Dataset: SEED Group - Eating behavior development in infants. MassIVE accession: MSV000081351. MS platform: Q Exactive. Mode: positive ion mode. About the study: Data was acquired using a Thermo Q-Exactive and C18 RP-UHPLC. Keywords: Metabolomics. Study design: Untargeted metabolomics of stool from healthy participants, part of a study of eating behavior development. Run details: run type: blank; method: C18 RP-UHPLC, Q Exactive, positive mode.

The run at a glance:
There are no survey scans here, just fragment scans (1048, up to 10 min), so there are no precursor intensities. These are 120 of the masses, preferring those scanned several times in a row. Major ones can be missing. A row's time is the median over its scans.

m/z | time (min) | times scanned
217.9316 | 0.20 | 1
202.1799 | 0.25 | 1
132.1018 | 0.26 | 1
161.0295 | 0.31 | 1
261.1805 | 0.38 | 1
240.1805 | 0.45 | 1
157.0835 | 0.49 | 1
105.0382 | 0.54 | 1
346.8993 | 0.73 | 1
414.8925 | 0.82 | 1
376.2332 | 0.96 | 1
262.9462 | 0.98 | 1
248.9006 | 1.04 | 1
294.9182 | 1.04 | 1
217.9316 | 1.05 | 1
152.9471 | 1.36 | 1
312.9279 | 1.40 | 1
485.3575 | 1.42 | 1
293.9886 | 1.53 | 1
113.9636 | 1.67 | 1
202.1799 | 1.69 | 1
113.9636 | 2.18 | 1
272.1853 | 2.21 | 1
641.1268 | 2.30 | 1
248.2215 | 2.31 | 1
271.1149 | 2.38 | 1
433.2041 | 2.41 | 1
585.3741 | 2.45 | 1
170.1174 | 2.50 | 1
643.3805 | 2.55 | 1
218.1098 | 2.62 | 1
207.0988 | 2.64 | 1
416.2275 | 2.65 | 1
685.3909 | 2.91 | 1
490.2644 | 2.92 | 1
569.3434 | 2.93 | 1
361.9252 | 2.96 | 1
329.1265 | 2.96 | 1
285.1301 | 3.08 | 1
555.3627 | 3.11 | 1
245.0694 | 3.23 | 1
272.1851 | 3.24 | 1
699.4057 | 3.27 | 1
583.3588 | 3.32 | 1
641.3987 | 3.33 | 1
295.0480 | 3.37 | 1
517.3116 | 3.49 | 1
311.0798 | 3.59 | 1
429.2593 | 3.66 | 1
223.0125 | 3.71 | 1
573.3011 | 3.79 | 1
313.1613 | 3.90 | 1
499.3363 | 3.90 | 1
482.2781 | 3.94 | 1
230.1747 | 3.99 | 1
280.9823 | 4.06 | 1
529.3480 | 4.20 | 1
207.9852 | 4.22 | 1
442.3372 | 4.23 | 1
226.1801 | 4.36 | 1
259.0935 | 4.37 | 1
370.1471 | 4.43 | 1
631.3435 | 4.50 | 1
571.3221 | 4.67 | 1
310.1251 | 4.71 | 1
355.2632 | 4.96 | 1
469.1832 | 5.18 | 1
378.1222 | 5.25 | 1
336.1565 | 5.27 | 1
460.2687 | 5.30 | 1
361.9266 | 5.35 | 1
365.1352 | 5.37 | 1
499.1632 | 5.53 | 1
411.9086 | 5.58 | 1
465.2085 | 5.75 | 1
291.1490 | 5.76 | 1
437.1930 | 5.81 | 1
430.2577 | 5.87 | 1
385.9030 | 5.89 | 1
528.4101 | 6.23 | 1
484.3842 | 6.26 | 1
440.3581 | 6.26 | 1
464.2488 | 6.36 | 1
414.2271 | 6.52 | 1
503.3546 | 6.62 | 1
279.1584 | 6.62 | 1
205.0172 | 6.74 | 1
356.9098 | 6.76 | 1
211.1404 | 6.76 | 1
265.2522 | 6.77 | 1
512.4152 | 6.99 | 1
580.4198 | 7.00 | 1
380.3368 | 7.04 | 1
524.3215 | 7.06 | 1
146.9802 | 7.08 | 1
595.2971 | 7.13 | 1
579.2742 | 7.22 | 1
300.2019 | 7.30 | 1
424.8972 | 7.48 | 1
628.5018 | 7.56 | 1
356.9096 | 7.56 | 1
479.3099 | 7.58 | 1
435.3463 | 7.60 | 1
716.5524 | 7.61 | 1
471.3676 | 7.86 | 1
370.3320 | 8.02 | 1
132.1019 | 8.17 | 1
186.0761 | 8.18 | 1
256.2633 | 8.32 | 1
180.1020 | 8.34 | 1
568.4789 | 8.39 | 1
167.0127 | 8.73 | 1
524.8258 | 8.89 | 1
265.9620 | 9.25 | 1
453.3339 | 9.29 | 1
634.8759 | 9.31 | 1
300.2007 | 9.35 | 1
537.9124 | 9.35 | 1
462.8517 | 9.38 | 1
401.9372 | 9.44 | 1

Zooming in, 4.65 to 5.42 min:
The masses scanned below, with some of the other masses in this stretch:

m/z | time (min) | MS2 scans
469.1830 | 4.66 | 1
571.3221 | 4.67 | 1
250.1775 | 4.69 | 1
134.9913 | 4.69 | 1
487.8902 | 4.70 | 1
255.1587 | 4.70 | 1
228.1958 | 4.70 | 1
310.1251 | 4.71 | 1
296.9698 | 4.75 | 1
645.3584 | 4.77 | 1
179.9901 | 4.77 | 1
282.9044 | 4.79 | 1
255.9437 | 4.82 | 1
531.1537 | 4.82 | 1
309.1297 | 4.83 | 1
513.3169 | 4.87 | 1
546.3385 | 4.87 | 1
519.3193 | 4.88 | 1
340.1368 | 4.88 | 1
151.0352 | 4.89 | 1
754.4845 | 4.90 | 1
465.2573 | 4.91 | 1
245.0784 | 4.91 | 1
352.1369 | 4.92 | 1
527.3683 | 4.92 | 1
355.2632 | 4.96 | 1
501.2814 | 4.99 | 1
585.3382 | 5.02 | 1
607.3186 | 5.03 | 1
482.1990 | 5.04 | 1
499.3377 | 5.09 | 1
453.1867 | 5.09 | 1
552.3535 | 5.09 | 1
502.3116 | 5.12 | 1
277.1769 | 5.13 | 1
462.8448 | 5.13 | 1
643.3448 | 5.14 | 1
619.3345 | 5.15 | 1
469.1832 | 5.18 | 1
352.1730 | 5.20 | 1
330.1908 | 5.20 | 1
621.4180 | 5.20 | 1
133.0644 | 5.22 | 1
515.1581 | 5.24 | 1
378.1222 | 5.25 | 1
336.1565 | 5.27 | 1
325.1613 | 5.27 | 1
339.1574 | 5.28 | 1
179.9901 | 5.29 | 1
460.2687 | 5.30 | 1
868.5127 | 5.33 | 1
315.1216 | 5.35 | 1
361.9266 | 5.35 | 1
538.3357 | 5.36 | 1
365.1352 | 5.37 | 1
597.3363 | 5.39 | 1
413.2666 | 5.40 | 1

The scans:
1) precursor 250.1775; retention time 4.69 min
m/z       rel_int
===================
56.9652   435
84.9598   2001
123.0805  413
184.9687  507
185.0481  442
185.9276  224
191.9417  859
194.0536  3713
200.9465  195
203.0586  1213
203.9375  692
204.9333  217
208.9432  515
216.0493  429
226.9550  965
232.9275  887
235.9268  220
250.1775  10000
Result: The ion is C13H25NNaO2+. Another ion of the same compound would help confirm this.

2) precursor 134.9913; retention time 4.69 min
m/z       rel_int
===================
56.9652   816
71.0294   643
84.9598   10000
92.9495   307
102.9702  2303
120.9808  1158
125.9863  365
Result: Reads as inorganic or metal-containing ion. Confidence 0.80.

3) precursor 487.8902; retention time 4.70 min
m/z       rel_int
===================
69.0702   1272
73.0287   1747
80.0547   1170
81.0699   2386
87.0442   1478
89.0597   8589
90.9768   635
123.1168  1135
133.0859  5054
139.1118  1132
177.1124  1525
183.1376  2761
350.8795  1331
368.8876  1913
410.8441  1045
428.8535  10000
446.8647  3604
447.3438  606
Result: Reads as inorganic or metal-containing ion. Confidence 0.80.

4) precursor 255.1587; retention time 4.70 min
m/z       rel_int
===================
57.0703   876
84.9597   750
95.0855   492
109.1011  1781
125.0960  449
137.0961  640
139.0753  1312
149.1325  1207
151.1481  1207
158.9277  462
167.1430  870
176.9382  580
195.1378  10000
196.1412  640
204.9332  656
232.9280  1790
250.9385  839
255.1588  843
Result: Likely formula C14H22O4 ([M+H]+, ion C14H23O4+). Confidence 0.89.
Assigned peaks: 57.0703 C4H9+ loss of C10H14O4 | 95.0855 C7H11+ loss of C7H12O4 | 109.1011 C8H13+ loss of C6H10O4 | 125.0960 C8H13O+ loss of C6H10O3 | 137.0961 C9H13O+ loss of C5H10O3 | 139.0753 C8H11O2+ loss of C6H12O2 | 149.1325 C11H17+ loss of C3H6O4 | 151.1481 C11H19+ loss of C3H4O4 | 167.1430 C11H19O+ loss of C3H4O3 | 195.1378 C12H19O2+ loss of C2H4O2 | 255.1588 C14H23O4+ precursor

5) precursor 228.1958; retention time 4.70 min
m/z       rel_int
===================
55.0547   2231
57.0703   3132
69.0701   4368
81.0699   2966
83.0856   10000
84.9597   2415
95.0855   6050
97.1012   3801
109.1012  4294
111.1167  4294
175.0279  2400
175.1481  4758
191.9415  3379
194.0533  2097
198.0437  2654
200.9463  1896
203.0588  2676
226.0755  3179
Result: The ion is C13H26NO2+. Confidence 1.00.
Assigned peaks: 55.0547 C4H7+ loss of C9H19NO2 | 57.0703 C4H9+ loss of C9H17NO2 | 69.0701 C5H9+ loss of C8H17NO2 | 81.0699 C6H9+ loss of C7H17NO2 | 83.0856 C6H11+ loss of C7H15NO2 | 95.0855 C7H11+ loss of C6H15NO2 | 97.1012 C7H13+ loss of C6H13NO2 | 109.1012 C8H13+ loss of C5H13NO2 | 111.1167 C8H15+ loss of C5H11NO2 | 175.1481 C13H19+ loss of 2 H2O + NH3

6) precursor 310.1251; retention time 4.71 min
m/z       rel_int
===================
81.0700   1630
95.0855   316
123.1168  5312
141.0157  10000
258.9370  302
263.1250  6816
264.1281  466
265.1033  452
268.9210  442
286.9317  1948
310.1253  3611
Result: By mass alone: 123.1168 C9H15+, 81.0700 C6H9+.

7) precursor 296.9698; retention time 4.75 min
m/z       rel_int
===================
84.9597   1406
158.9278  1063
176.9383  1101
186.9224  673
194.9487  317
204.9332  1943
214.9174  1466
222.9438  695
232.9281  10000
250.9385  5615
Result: Reads as inorganic or metal-containing ion. Confidence 0.80.

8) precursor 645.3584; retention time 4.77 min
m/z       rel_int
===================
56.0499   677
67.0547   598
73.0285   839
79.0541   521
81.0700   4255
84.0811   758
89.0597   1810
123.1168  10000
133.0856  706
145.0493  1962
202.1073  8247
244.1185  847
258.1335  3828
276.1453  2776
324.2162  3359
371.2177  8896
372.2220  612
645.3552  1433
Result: By mass alone: 123.1168 C9H15+, 89.0597 C4H9O2+, 84.0811 C5H10N+, 81.0700 C6H9+, 79.0541 C6H7+, 73.0285 C3H5O2+, 67.0547 C5H7+, 56.0499 C3H6N+. Commonly read as 89.0597 (polyethylene glycol unit), though other structures fit. Ranked ion formulas (unconfirmed): C31H53N2O12+ 0.11.

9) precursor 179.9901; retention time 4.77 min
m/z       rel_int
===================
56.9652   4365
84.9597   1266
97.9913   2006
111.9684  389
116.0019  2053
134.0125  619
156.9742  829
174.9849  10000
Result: Reads as calcium adduct ion (CaC5H6N3S+). Confidence 0.62.

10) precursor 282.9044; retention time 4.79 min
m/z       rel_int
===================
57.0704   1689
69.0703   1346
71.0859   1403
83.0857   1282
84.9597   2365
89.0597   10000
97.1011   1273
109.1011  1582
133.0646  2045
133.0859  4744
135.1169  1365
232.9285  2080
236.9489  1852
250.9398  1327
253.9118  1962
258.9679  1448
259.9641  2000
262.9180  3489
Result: Reads as inorganic or metal-containing ion. This scan alone may not settle the call. Confidence 0.78.

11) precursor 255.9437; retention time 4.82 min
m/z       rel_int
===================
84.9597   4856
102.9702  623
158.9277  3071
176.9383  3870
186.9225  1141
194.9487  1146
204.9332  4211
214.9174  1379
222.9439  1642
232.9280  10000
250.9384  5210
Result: Reads as inorganic or metal-containing ion. Confidence 0.80.

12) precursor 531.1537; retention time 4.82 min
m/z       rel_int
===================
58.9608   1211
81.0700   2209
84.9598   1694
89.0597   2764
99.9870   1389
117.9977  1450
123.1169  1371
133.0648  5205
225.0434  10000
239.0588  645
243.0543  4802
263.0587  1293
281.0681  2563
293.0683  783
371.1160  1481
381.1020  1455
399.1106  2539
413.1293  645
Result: Precursor loses C5H8O4 to 399.1106. By mass alone: 123.1169 C9H15+, 89.0597 C4H9O2+, 81.0700 C6H9+. Commonly read as 89.0597 (polyethylene glycol unit), though other structures fit.

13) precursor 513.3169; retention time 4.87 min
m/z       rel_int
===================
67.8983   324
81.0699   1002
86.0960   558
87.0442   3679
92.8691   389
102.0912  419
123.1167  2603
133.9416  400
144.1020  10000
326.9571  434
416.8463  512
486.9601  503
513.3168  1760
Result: By mass alone: 144.1020 C7H14NO2+, 123.1167 C9H15+, 87.0442 C4H7O2+, 86.0960 C5H12N+, 81.0699 C6H9+. Ranked ion formulas (unconfirmed): C26H45N2O8+ 0.41.

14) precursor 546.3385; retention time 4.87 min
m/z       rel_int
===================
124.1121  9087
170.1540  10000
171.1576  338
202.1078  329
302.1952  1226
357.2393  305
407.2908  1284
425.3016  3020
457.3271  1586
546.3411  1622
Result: By mass alone: 170.1540 C10H20NO+, 124.1121 C8H14N+. Ranked ion formulas (unconfirmed): C26H48N3O9+ 0.09.

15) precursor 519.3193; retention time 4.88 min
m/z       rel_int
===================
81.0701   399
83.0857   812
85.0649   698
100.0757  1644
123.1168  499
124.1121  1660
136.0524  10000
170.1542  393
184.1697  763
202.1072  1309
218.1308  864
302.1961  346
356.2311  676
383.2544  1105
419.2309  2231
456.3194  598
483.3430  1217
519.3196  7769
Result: Precursor loses HCl to 483.3430. By mass alone: 124.1121 C8H14N+, 100.0757 C5H10NO+, 85.0649 C5H9O+, 83.0857 C6H11+. Ranked ion formulas (unconfirmed): C25H48N2O7P+ 0.14.

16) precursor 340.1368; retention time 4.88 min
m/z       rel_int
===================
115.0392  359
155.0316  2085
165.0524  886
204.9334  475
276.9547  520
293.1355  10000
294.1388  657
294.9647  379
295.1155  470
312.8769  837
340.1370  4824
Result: Best ion formula, uncertain: C14H23NNaO7+.

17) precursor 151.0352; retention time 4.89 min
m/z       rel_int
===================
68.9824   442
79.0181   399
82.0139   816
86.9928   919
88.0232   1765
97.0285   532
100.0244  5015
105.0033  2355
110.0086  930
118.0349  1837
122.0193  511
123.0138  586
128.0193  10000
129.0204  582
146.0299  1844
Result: Reads as magnesium adduct ion (MgC5H7N2O2+). Confidence 0.79.

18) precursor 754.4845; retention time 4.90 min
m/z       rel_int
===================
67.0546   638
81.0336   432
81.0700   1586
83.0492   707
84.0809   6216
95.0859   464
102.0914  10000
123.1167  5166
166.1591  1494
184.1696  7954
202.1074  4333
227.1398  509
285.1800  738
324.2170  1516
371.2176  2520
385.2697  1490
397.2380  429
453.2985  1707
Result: By mass alone: 166.1591 C11H20N+, 123.1167 C9H15+, 102.0914 C5H12NO+, 84.0809 C5H10N+, 83.0492 C5H7O+, 81.0700 C6H9+, 67.0546 C5H7+. Commonly read as 84.0809 (lysine or pipecolate immonium), though other structures fit. Ranked ion formulas (unconfirmed): C39H68N3O11+ 0.14.

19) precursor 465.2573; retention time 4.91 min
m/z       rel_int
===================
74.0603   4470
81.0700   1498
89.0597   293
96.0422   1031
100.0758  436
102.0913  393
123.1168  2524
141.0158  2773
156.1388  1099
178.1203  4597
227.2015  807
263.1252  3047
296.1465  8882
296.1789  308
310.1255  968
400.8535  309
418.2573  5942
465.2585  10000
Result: Likely formula C22H38N2O7 ([M+Na]+, ion C22H38N2NaO7+). Confidence 0.96.
Assigned peaks: 74.0603 C3H8NO+ | 81.0700 C6H9+ | 96.0422 C3H7NNaO+ | 100.0758 C5H10NO+ | 102.0913 C5H12NO+ | 123.1168 C9H15+ | 141.0158 C4H6NaO4+ | 156.1388 C9H18NO+ | 178.1203 C9H17NNaO+ | 227.2015 C14H27O2+ | 263.1252 C13H20NaO4+ | 296.1465 C13H23NNaO5+ loss of C9H15NO2 | 310.1255 C13H21NNaO6+ loss of C9H17NO | 465.2585 C22H38N2NaO7+ precursor

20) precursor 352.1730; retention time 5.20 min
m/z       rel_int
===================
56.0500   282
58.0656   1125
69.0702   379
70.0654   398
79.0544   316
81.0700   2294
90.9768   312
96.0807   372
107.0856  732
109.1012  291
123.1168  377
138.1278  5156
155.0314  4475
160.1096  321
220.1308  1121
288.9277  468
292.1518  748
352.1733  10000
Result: Likely formula C16H27NO6 ([M+Na]+, ion C16H27NNaO6+). Confidence 0.99.
Assigned peaks: 56.0500 C3H6N+ | 58.0656 C3H8N+ | 69.0702 C5H9+ | 70.0654 C4H8N+ | 79.0544 C6H7+ | 81.0700 C6H9+ | 96.0807 C6H10N+ | 107.0856 C8H11+ | 109.1012 C8H13+ | 123.1168 C9H15+ | 138.1278 C9H16N+ | 155.0314 C5H8NaO4+ loss of C11H19NO2 | 160.1096 C9H15NNa+ loss of C7H12O6 | 220.1308 C11H19NNaO2+ loss of C5H8O4 | 292.1518 C14H23NNaO4+ loss of C2H4O2 | 352.1733 C16H27NNaO6+ precursor

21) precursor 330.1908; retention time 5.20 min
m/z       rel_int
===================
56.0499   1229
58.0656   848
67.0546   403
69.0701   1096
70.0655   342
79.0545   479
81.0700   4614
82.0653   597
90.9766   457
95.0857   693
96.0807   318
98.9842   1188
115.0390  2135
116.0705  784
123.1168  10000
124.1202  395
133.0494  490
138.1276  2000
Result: Appears at about the same time as scan 20, and together they fit one molecule, C16H27NO6, as [M+Na]+ there and [M+H]+ here. That would make the ion C16H28NO6+.
Assigned peaks: 56.0499 C3H6N+ | 58.0656 C3H8N+ | 67.0546 C5H7+ | 69.0701 C5H9+ | 79.0545 C6H7+ | 81.0700 C6H9+ | 82.0653 C5H8N+ | 95.0857 C7H11+ | 115.0390 C5H7O3+ | 116.0705 C5H10NO2+ | 123.1168 C9H15+ | 133.0494 C5H9O4+ loss of C11H19NO2 | 138.1276 C9H16N+ loss of C7H12O6

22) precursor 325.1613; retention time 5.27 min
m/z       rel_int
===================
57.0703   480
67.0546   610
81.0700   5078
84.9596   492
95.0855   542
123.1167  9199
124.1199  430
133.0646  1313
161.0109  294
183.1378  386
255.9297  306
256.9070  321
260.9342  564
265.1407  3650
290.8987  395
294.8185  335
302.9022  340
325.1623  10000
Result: Likely formula C15H26O6 ([M+Na]+, ion C15H26NaO6+). Confidence 0.95.
Assigned peaks: 57.0703 C4H9+ | 67.0546 C5H7+ | 81.0700 C6H9+ | 95.0855 C7H11+ | 123.1167 C9H15+ | 133.0646 C9H9O+ | 183.1378 C11H19O2+ loss of C4H7NaO4 | 265.1407 C13H22NaO4+ loss of C2H4O2 | 325.1623 C15H26NaO6+ precursor
Possible structures for C15H26O6 [M+Na]+ (probability): (3,6-diacetyloxy-2,4-dimethylheptyl) acetate, CC(=O)OCC(C)C(OC(C)=O)C(C)CC(C)OC(C)=O: 0.05 | [(3R,4S,6R)-4,6-diacetyloxy-7-methyloctan-3-yl] acetate, CCC(OC(C)=O)C(CC(OC(C)=O)C(C)C)OC(C)=O: 0.04 | CCCCCC(OC(C)=O)C(CCOC(C)=O)OC(C)=O (in silico): 0.03 | other: 0.88

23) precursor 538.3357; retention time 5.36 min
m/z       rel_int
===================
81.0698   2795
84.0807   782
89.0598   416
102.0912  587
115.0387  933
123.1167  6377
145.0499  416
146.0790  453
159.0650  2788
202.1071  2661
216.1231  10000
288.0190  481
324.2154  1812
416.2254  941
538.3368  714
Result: By mass alone: 123.1167 C9H15+, 115.0387 C5H7O3+, 84.0807 C5H10N+, 81.0698 C6H9+. Ranked ion formulas (unconfirmed): C27H49NNaO8+ 0.18.

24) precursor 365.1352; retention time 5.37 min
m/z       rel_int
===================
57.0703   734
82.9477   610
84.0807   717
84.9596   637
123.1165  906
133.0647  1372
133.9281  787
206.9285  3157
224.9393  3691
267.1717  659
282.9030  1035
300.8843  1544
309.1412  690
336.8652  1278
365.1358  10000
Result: By mass alone: 123.1165 C9H15+, 84.0807 C5H10N+, 57.0703 C4H9+. Commonly read as 84.0807 (lysine or pipecolate immonium), though other structures fit.

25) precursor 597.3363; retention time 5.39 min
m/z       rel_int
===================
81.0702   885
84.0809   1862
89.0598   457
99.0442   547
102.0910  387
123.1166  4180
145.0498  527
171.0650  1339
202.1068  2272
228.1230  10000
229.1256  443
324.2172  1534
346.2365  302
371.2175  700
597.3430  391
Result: By mass alone: 123.1166 C9H15+, 99.0442 C5H7O2+, 84.0809 C5H10N+, 81.0702 C6H9+. Commonly read as 84.0809 (lysine or pipecolate immonium), though other structures fit. Ranked ion formulas (unconfirmed): C30H49N2O10+ 0.11.

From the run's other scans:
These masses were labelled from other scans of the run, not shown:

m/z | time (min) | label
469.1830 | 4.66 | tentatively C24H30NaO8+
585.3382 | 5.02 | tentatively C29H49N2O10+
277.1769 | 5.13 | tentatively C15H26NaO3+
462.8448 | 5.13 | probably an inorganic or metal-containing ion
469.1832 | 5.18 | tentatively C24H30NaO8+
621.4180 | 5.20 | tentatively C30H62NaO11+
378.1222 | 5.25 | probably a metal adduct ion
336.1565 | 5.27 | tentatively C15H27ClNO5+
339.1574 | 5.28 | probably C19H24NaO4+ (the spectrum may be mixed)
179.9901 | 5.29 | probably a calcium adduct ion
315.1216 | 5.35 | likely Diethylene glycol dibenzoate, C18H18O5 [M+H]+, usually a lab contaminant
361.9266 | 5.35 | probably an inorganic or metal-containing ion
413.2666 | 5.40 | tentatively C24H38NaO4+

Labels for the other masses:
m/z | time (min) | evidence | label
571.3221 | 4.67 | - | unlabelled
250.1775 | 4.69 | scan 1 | probably C13H25NNaO2+
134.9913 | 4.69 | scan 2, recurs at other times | probably an inorganic or metal-containing ion (perhaps background, or a peak's tail)
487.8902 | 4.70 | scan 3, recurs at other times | probably an inorganic or metal-containing ion (perhaps background, or a peak's tail)
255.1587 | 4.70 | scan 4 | probably C14H22O4 [M+H]+
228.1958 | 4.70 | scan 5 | C13H26NO2+
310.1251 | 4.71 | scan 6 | unlabelled
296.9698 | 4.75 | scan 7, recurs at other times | probably an inorganic or metal-containing ion (perhaps background, or a peak's tail)
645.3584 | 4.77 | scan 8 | unlabelled
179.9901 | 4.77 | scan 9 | probably a calcium adduct ion
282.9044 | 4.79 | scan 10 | probably an inorganic or metal-containing ion
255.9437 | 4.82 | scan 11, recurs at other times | probably an inorganic or metal-containing ion (perhaps background, or a peak's tail)
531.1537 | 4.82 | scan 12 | unlabelled
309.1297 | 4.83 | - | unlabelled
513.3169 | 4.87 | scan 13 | unlabelled
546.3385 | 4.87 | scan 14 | unlabelled
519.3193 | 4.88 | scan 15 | unlabelled
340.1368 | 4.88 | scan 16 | tentatively C14H23NNaO7+
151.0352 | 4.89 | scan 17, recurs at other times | probably a magnesium adduct ion (perhaps background, or a peak's tail)
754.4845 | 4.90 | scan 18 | unlabelled
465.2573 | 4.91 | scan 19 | probably C22H38N2O7 [M+Na]+
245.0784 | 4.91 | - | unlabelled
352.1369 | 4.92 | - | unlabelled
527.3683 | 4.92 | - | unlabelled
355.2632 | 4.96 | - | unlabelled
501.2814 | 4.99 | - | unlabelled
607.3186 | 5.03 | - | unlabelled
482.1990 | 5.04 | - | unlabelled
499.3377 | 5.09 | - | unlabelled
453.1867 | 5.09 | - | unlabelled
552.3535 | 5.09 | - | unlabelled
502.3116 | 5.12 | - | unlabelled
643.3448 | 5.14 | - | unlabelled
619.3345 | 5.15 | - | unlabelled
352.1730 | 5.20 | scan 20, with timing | probably [M+Na]+ of the molecule that gives 330.1908 (C16H27NO6)
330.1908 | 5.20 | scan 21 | probably C16H27NO6 [M+H]+
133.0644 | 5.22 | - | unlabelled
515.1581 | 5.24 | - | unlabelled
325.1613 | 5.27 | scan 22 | probably C15H26O6 [M+Na]+
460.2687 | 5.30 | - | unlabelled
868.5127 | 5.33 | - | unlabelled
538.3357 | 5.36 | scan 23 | unlabelled
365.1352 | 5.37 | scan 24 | unlabelled
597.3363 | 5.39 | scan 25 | unlabelled

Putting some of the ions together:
- At 5.20 min, 2 masses probably come from one molecule, C16H27NO6: 330.1908 [M+H]+ and 352.1730 [M+Na]+.